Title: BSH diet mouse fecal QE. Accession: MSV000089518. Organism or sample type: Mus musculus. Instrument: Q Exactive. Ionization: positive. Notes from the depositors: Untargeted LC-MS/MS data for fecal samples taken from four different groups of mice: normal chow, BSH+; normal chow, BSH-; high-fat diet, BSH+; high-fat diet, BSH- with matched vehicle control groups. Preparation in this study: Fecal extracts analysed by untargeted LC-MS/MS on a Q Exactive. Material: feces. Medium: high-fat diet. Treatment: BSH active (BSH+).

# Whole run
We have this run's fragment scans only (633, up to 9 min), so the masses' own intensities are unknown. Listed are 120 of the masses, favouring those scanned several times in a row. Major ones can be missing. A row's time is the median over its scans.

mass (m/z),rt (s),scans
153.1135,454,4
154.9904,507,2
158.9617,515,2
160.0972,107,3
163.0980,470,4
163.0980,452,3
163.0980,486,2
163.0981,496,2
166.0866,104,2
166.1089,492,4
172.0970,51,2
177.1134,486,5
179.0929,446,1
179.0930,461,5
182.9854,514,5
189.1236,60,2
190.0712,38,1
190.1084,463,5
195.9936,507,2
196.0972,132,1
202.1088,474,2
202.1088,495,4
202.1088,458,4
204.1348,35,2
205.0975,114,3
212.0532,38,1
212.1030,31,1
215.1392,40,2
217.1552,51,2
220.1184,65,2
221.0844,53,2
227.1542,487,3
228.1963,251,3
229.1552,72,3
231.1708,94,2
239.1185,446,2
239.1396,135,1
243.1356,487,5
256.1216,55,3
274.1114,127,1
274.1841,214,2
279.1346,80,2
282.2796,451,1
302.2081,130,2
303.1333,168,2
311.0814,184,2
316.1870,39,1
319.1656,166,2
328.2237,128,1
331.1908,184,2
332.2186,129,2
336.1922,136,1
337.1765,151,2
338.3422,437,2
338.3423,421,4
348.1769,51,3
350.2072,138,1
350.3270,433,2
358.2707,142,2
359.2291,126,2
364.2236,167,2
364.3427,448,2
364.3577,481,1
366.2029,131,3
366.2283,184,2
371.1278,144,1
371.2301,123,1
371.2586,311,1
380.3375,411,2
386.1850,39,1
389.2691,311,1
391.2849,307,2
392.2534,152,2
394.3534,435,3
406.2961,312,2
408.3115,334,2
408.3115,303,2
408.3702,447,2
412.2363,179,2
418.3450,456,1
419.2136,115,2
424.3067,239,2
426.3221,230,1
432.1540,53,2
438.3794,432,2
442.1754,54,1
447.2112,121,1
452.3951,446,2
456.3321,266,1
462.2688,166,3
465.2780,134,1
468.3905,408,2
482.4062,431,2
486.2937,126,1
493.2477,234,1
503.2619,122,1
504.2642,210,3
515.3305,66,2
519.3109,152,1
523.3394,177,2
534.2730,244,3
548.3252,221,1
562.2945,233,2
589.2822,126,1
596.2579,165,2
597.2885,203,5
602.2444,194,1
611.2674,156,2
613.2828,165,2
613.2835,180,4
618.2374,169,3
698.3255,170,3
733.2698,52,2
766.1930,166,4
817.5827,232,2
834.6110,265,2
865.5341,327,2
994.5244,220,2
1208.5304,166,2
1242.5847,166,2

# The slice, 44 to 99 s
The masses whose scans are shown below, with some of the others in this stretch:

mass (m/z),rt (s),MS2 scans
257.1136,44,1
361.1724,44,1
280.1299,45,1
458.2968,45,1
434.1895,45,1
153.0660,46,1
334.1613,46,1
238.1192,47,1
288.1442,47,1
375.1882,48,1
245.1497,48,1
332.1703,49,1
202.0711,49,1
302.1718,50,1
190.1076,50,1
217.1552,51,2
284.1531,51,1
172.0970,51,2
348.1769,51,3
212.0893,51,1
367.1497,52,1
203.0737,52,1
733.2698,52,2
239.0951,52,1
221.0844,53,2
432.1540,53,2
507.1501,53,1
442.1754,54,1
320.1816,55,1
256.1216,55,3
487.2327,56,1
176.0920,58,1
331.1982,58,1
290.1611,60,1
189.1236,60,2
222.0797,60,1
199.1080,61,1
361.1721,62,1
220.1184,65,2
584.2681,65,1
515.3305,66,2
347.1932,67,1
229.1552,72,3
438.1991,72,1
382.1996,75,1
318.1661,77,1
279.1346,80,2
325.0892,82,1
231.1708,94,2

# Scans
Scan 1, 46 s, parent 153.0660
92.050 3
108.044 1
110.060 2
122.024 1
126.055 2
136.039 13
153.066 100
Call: C7H8N2O2, seen as [M+H]+; assigned to N1-Methyl-2-pyridone-5-carboxamide, Cn1cc(C(N)=O)ccc1=O. Class: Pyridines and derivatives.
Fragment ions:
  153.066 C7H9N2O2+ (precursor)
  136.039 C7H6NO2+
  126.055 C6H8NO2+
  122.024 C6H4NO2+
  110.060 C6H8NO+
  108.044 C6H6NO+
  92.050 C6H6N+
Candidates for C7H8N2O2 [M+H]+, with the chance of each:
  N1-Methyl-2-pyridone-5-carboxamide, Cn1cc(C(N)=O)ccc1=O, p=0.95
  other, p=0.05

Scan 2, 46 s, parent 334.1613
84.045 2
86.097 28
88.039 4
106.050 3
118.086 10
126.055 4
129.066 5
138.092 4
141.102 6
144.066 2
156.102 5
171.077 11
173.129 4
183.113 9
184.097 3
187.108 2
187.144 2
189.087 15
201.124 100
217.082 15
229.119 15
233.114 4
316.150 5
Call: Ion C13H24N3O7+, likely [M+H]+ of C13H23N3O7; structure open.
Fragment ions:
  316.150 C13H22N3O6+
  229.119 C10H17N2O4+
  217.082 C8H13N2O5+
  201.124 C9H17N2O3+
  189.087 C7H13N2O4+
  183.113 C9H15N2O2+
  173.129 C8H17N2O2+
  171.077 C7H11N2O3+
  156.102 C8H14NO2+
  141.102 C7H13N2O+
  129.066 C5H9N2O2+
  118.086 C5H12NO2+
  86.097 C5H12N+

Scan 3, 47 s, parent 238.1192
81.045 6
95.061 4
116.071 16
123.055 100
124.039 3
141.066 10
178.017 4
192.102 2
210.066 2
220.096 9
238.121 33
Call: Ion C11H16N3O3+, likely [M+H]+ of C11H15N3O3; structure open.
Fragment ions:
  238.121 C11H16N3O3+ (precursor)
  141.066 C6H9N2O2+
  123.055 C6H7N2O+
  116.071 C5H10NO2+
  81.045 C4H5N2+
Candidates for C11H15N3O3 [M+H]+, with the chance of each:
  O=C(O)C1CCCN1C(=O)CCc1c[nH]cn1 (in silico), p=0.21
  other, p=0.79

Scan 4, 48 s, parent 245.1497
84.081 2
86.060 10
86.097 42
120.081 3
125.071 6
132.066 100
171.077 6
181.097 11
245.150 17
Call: [M+H]+ of C11H20N2O4; a weak lead is CC(C)CC(N)C(=O)N1CC(O)CC1C(=O)O or something close to it. Class: Carboxylic acids and derivatives.
Fragment ions:
  245.150 C11H21N2O4+ (precursor)
  181.097 C9H13N2O2+
  171.077 C7H11N2O3+
  132.066 C5H10NO3+
  125.071 C6H9N2O+
  86.097 C5H12N+
  86.060 C4H8NO+

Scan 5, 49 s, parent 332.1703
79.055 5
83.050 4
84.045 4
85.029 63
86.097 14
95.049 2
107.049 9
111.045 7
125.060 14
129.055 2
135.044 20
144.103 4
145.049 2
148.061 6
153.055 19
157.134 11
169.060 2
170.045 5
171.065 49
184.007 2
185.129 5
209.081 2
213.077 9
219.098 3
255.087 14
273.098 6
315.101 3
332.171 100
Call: Probably CAR 8:2;O3, C15H25NO7, as [M+H]+.
Fragment ions:
  332.171 C15H26NO7+ (precursor)
  273.098 C12H17O7+
  255.087 C12H15O6+
  213.077 C10H13O5+
  171.065 C8H11O4+
  170.045 C7H8NO4+
  153.055 C8H9O3+
  148.061 C5H10NO4+
  144.103 C7H14NO2+
  135.044 C8H7O2+
  125.060 C7H9O2+
  111.045 C6H7O2+
  107.049 C7H7O+
  86.097 C5H12N+
  85.029 C4H5O2+
  84.045 C4H6NO+
  83.050 C5H7O+
  79.055 C6H7+

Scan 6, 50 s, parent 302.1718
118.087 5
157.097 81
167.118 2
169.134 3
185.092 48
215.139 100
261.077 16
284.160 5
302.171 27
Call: [M+H]+ of C13H23N3O5; a weak lead is Ser-Pro-Val, CC(C)C(NC(=O)C1CCCN1C(=O)C(N)CO)C(=O)O or something close to it. Class: Carboxylic acids and derivatives.
Fragment ions:
  302.171 C13H24N3O5+ (precursor)
  284.160 C13H22N3O4+
  215.139 C10H19N2O3+
  185.092 C8H13N2O3+
  157.097 C7H13N2O2+
  118.087 C5H12NO2+

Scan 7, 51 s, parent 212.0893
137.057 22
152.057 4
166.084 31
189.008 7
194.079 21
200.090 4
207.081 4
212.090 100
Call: Ion C8H15NNaO4+, likely [M+Na]+ of C8H15NO4; structure open.
Fragment ions:
  212.090 C8H15NNaO4+ (precursor)
  194.079 C8H13NNaO3+
  166.084 C7H13NNaO2+
  137.057 C6H10NaO2+

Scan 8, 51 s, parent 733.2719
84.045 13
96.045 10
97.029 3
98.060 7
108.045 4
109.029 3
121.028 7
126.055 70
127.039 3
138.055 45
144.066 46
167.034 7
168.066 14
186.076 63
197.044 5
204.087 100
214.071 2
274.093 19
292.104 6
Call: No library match. Formula: undetermined. Small ions: 168.066 C8H10NO3+, 144.066 C6H10NO3+, 138.055 C7H8NO2+, 126.055 C6H8NO2+, 98.060 C5H8NO+, 96.045 C5H6NO+, 84.045 C4H6NO+.

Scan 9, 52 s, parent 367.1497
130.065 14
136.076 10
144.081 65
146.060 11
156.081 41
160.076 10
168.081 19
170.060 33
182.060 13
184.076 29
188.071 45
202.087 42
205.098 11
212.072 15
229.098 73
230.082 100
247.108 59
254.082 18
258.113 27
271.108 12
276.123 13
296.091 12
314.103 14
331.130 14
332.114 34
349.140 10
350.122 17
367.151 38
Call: [M+H]+ of C17H22N2O7; probably 1-beta-D-Glucopyranosyl-L-tryptophan, NC(Cc1cn(C2OC(CO)C(O)C(O)C2O)c2ccccc12)C(=O)O or a near isomer.
Fragment ions:
  367.151 C17H23N2O7+ (precursor)
  349.140 C17H21N2O6+
  332.114 C17H18NO6+
  331.130 C17H19N2O5+
  314.103 C17H16NO5+
  296.091 C17H14NO4+
  276.123 C15H18NO4+
  271.108 C15H15N2O3+
  258.113 C15H16NO3+
  254.082 C15H12NO3+
  247.108 C13H15N2O3+
  230.082 C13H12NO3+
  229.098 C13H13N2O2+
  205.098 C11H13N2O2+
  202.087 C12H12NO2+
  188.071 C11H10NO2+
  184.076 C12H10NO+
  182.060 C12H8NO+
  170.060 C11H8NO+
  168.081 C12H10N+
  160.076 C10H10NO+
  156.081 C11H10N+
  146.060 C9H8NO+
  144.081 C10H10N+
  136.076 C8H10NO+
  130.065 C9H8N+

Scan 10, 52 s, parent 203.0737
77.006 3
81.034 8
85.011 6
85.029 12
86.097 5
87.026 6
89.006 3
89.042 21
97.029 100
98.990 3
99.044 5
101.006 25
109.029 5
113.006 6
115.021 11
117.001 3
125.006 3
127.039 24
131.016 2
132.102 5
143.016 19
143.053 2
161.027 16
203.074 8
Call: Best ion formula, uncertain: C9H15O3S+.
Fragment ions:
  203.074 C9H15O3S+ (precursor)
  161.027 C6H9O3S+
  143.016 C6H7O2S+
  127.039 C6H7O3+
  115.021 C5H7OS+
  113.006 C5H5OS+
  109.029 C6H5O2+
  101.006 C4H5OS+
  99.044 C5H7O2+
  97.029 C5H5O2+
  89.042 C4H9S+
  87.026 C4H7S+
  85.029 C4H5O2+
  85.011 C4H5S+
  81.034 C5H5O+
Candidates, with the chance of each:
  IPTG, CC(C)SC1OC(CO)C(O)C(O)C1O as [M+H-2H2O]+, p=0.13
  CC(C)SC1C2OCC(O2)C(O)C1O as [M+H-H2O]+, p=0.07
  CC(C)SC1OC(C(O)CO)C(O)C1O as [M+H-2H2O]+, p=0.06
  6-(hydroxymethyl)-5-propan-2-ylsulfanyloxane-2,3,4-triol, CC(C)SC1C(CO)OC(O)C(O)C1O as [M+H-2H2O]+, p=0.05
  other, p=0.69

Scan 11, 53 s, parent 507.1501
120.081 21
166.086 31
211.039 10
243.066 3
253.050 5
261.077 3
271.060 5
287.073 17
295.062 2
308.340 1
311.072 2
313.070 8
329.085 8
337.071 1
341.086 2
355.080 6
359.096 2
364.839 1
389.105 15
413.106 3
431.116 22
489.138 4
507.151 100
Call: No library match. Ranked ion formulas (unconfirmed): C16H31N2O14S+ 0.28. Mass differences fit H2O to 489.138. Small ions: 120.081 C8H10N+.

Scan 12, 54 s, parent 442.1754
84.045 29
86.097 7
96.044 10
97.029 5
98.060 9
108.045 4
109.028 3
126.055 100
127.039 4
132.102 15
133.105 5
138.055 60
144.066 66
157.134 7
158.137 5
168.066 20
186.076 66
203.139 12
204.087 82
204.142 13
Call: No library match. Ranked ion formulas (unconfirmed): C17H32NO10S+ 0.27. Small ions: 168.066 C8H10NO3+, 157.134 C8H17N2O+, 144.066 C6H10NO3+, 138.055 C7H8NO2+, 132.102 C6H14NO2+, 126.055 C6H8NO2+, 98.060 C5H8NO+, 96.044 C5H6NO+, 86.097 C5H12N+, 84.045 C4H6NO+.

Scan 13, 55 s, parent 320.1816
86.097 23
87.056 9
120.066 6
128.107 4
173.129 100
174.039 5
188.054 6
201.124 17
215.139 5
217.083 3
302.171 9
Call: Ion C13H26N3O6+, likely [M+H]+ of C13H25N3O6; structure open.
Fragment ions:
  302.171 C13H24N3O5+
  215.139 C10H19N2O3+
  201.124 C9H17N2O3+
  174.039 C6H8NO5+
  173.129 C8H17N2O2+
  120.066 C4H10NO3+
  87.056 C3H7N2O+
  86.097 C5H12N+

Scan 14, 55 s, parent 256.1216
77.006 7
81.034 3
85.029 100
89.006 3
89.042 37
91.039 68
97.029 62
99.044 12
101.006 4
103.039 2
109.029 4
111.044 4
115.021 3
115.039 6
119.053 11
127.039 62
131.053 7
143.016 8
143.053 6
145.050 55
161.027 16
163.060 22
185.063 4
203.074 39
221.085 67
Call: [M+NH4]+ of C9H18O5S; best candidate, uncertain: IPTG, CC(C)SC1OC(CO)C(O)C(O)C1O. Class: Organooxygen compounds.
Fragment ions:
  221.085 C9H17O4S+
  203.074 C9H15O3S+
  185.063 C9H13O2S+
  163.060 C6H11O5+
  161.027 C6H9O3S+
  145.050 C6H9O4+
  143.053 C7H11OS+
  143.016 C6H7O2S+
  131.053 C6H11OS+
  127.039 C6H7O3+
  119.053 C5H11OS+
  115.039 C5H7O3+
  111.044 C6H7O2+
  109.029 C6H5O2+
  101.006 C4H5OS+
  99.044 C5H7O2+
  97.029 C5H5O2+
  91.039 C3H7O3+
  89.042 C4H9S+
  85.029 C4H5O2+
  77.006 C2H5OS+
Candidates for C9H18O5S [M+NH4]+, with the chance of each:
  IPTG, CC(C)SC1OC(CO)C(O)C(O)C1O, p=0.59
  2-(hydroxymethyl)-6-propylsulfanyloxane-3,4,5-triol, CCCSC1OC(CO)C(O)C(O)C1O, p=0.11
  CC(C)SC1OC(C(O)CO)C(O)C1O, p=0.04
  CCCSC1OC(C(O)CO)C(O)C1O, p=0.03
  other, p=0.23

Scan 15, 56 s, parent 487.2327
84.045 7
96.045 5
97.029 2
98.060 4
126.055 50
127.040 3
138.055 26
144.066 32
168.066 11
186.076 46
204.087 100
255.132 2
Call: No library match. Ranked ion formulas (unconfirmed): C26H32N4NaO4+ 0.08. Small ions: 168.066 C8H10NO3+, 144.066 C6H10NO3+, 138.055 C7H8NO2+, 126.055 C6H8NO2+, 84.045 C4H6NO+.

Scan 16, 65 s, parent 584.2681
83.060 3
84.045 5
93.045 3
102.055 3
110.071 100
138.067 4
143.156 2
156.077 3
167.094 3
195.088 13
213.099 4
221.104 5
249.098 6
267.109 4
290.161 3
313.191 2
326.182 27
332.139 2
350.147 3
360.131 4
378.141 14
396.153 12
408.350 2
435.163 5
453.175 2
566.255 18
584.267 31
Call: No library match. Ranked ion formulas (unconfirmed): C24H38N7O10+ 0.15. Small ions: 110.071 C5H8N3+, 84.045 C4H6NO+.

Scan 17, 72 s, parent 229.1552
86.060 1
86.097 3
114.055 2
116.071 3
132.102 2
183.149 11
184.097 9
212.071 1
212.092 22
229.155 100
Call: Ion C11H21N2O3+, likely [M+H]+ of C11H20N2O3; structure open.
Fragment ions:
  229.155 C11H21N2O3+ (precursor)
  184.097 C9H14NO3+
  183.149 C10H19N2O+
  132.102 C6H14NO2+
  116.071 C5H10NO2+
  114.055 C5H8NO2+
  86.097 C5H12N+
  86.060 C4H8NO+

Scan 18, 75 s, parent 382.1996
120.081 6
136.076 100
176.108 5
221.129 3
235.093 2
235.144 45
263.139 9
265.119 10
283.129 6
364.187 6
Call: Ion C18H28N3O6+, likely [M+H]+ of C18H27N3O6; structure open.
Fragment ions:
  364.187 C18H26N3O5+
  283.129 C13H19N2O5+
  265.119 C13H17N2O4+
  263.139 C14H19N2O3+
  235.144 C13H19N2O2+
  176.108 C11H14NO+
  136.076 C8H10NO+
  120.081 C8H10N+

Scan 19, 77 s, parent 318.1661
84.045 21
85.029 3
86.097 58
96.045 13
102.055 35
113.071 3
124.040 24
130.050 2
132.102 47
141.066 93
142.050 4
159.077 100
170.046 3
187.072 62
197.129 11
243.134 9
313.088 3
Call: [M+H]+ of C13H23N3O6; a weak lead is Gly-Glu-Leu, CC(C)CC(NC(=O)C(CCC(=O)O)NC(=O)CN)C(=O)O or something close to it.
Fragment ions:
  243.134 C11H19N2O4+
  197.129 C10H17N2O2+
  187.072 C7H11N2O4+
  159.077 C6H11N2O3+
  142.050 C6H8NO3+
  141.066 C6H9N2O2+
  132.102 C6H14NO2+
  124.040 C6H6NO2+
  102.055 C4H8NO2+
  96.045 C5H6NO+
  86.097 C5H12N+
  84.045 C4H6NO+
Candidates for C13H23N3O6 [M+H]+, with the chance of each:
  Gly-Glu-Leu, CC(C)CC(NC(=O)C(CCC(=O)O)NC(=O)CN)C(=O)O, p=0.33
  Gly-Glu-Ile, CCC(C)C(NC(=O)C(CCC(=O)O)NC(=O)CN)C(=O)O, p=0.09
  other, p=0.58

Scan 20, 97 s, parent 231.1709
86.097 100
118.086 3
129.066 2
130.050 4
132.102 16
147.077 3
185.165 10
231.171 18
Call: [M+H]+ of C11H22N2O3; a weak lead is H-Ile-Val-OH, CCC(C)C(N)C(=O)NC(C(=O)O)C(C)C or something close to it.
Fragment ions:
  231.171 C11H23N2O3+ (precursor)
  185.165 C10H21N2O+
  132.102 C6H14NO2+
  130.050 C5H8NO3+
  86.097 C5H12N+

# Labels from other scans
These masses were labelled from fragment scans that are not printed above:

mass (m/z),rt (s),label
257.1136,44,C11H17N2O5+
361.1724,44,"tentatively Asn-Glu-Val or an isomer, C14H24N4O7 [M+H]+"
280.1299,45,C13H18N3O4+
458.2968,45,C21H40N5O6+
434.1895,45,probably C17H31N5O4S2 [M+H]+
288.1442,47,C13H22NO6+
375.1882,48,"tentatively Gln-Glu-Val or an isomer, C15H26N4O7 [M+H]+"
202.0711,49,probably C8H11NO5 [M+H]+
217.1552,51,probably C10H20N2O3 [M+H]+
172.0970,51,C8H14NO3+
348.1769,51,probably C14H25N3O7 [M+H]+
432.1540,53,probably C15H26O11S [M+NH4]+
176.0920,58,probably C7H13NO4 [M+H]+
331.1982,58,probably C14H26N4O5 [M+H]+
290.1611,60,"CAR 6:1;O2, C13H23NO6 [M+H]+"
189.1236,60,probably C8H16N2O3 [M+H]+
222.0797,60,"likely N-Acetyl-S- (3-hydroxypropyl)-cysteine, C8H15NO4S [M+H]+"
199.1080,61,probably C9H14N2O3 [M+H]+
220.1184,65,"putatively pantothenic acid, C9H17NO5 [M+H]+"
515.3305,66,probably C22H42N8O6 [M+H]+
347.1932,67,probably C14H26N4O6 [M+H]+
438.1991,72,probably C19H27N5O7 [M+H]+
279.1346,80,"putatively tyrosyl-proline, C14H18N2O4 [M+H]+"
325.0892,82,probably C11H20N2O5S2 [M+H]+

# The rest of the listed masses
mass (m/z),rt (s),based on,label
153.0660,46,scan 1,"N1-Methyl-2-pyridone-5-carboxamide, C7H8N2O2 [M+H]+"
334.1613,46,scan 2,probably C13H23N3O7 [M+H]+
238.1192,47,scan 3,probably C11H15N3O3 [M+H]+
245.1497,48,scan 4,"tentatively CC(C)CC(N)C(=O)N1CC(O)CC1C(=O)O or an isomer, C11H20N2O4 [M+H]+"
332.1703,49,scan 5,"likely CAR 8:2;O3, C15H25NO7 [M+H]+"
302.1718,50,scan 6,"tentatively Ser-Pro-Val or an isomer, C13H23N3O5 [M+H]+"
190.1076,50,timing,probably [M+H]+ of the molecule that gives 212.0893 (C8H15NO4)
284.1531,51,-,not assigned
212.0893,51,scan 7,probably C8H15NO4 [M+Na]+
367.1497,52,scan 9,"likely 1-beta-D-Glucopyranosyl-L-tryptophan or an isomer, C17H22N2O7 [M+H]+"
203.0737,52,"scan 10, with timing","probably [M+H-2H2O]+ of the molecule that gives 256.1216 (tentatively IPTG), usually a lab contaminant"
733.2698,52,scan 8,not assigned
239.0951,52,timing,"probably [M+H]+ of the molecule that gives 256.1216 (tentatively IPTG), usually a lab contaminant"
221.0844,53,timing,"probably [M+H-H2O]+ of the molecule that gives 256.1216 (tentatively IPTG), usually a lab contaminant"
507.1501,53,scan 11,not assigned
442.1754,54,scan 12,not assigned
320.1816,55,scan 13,probably C13H25N3O6 [M+H]+
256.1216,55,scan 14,"tentatively IPTG, C9H18O5S [M+NH4]+, usually a lab contaminant"
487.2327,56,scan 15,not assigned
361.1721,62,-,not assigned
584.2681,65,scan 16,not assigned
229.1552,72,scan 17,probably C11H20N2O3 [M+H]+
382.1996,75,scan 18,probably C18H27N3O6 [M+H]+
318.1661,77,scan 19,"tentatively Gly-Glu-Leu or an isomer, C13H23N3O6 [M+H]+"
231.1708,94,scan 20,"tentatively H-Ile-Val-OH or an isomer, C11H22N2O3 [M+H]+"

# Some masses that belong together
- At 51 s, 2 masses probably come from one molecule, C8H15NO4: 212.0893 [M+Na]+ and 190.1076 [M+H]+.
- At 55 s, 4 masses probably come from one molecule, tentatively IPTG (C9H18O5S), usually a lab contaminant: 256.1216 [M+NH4]+, 239.0951 [M+H]+, 221.0844 [M+H-H2O]+ and 203.0737 [M+H-2H2O]+.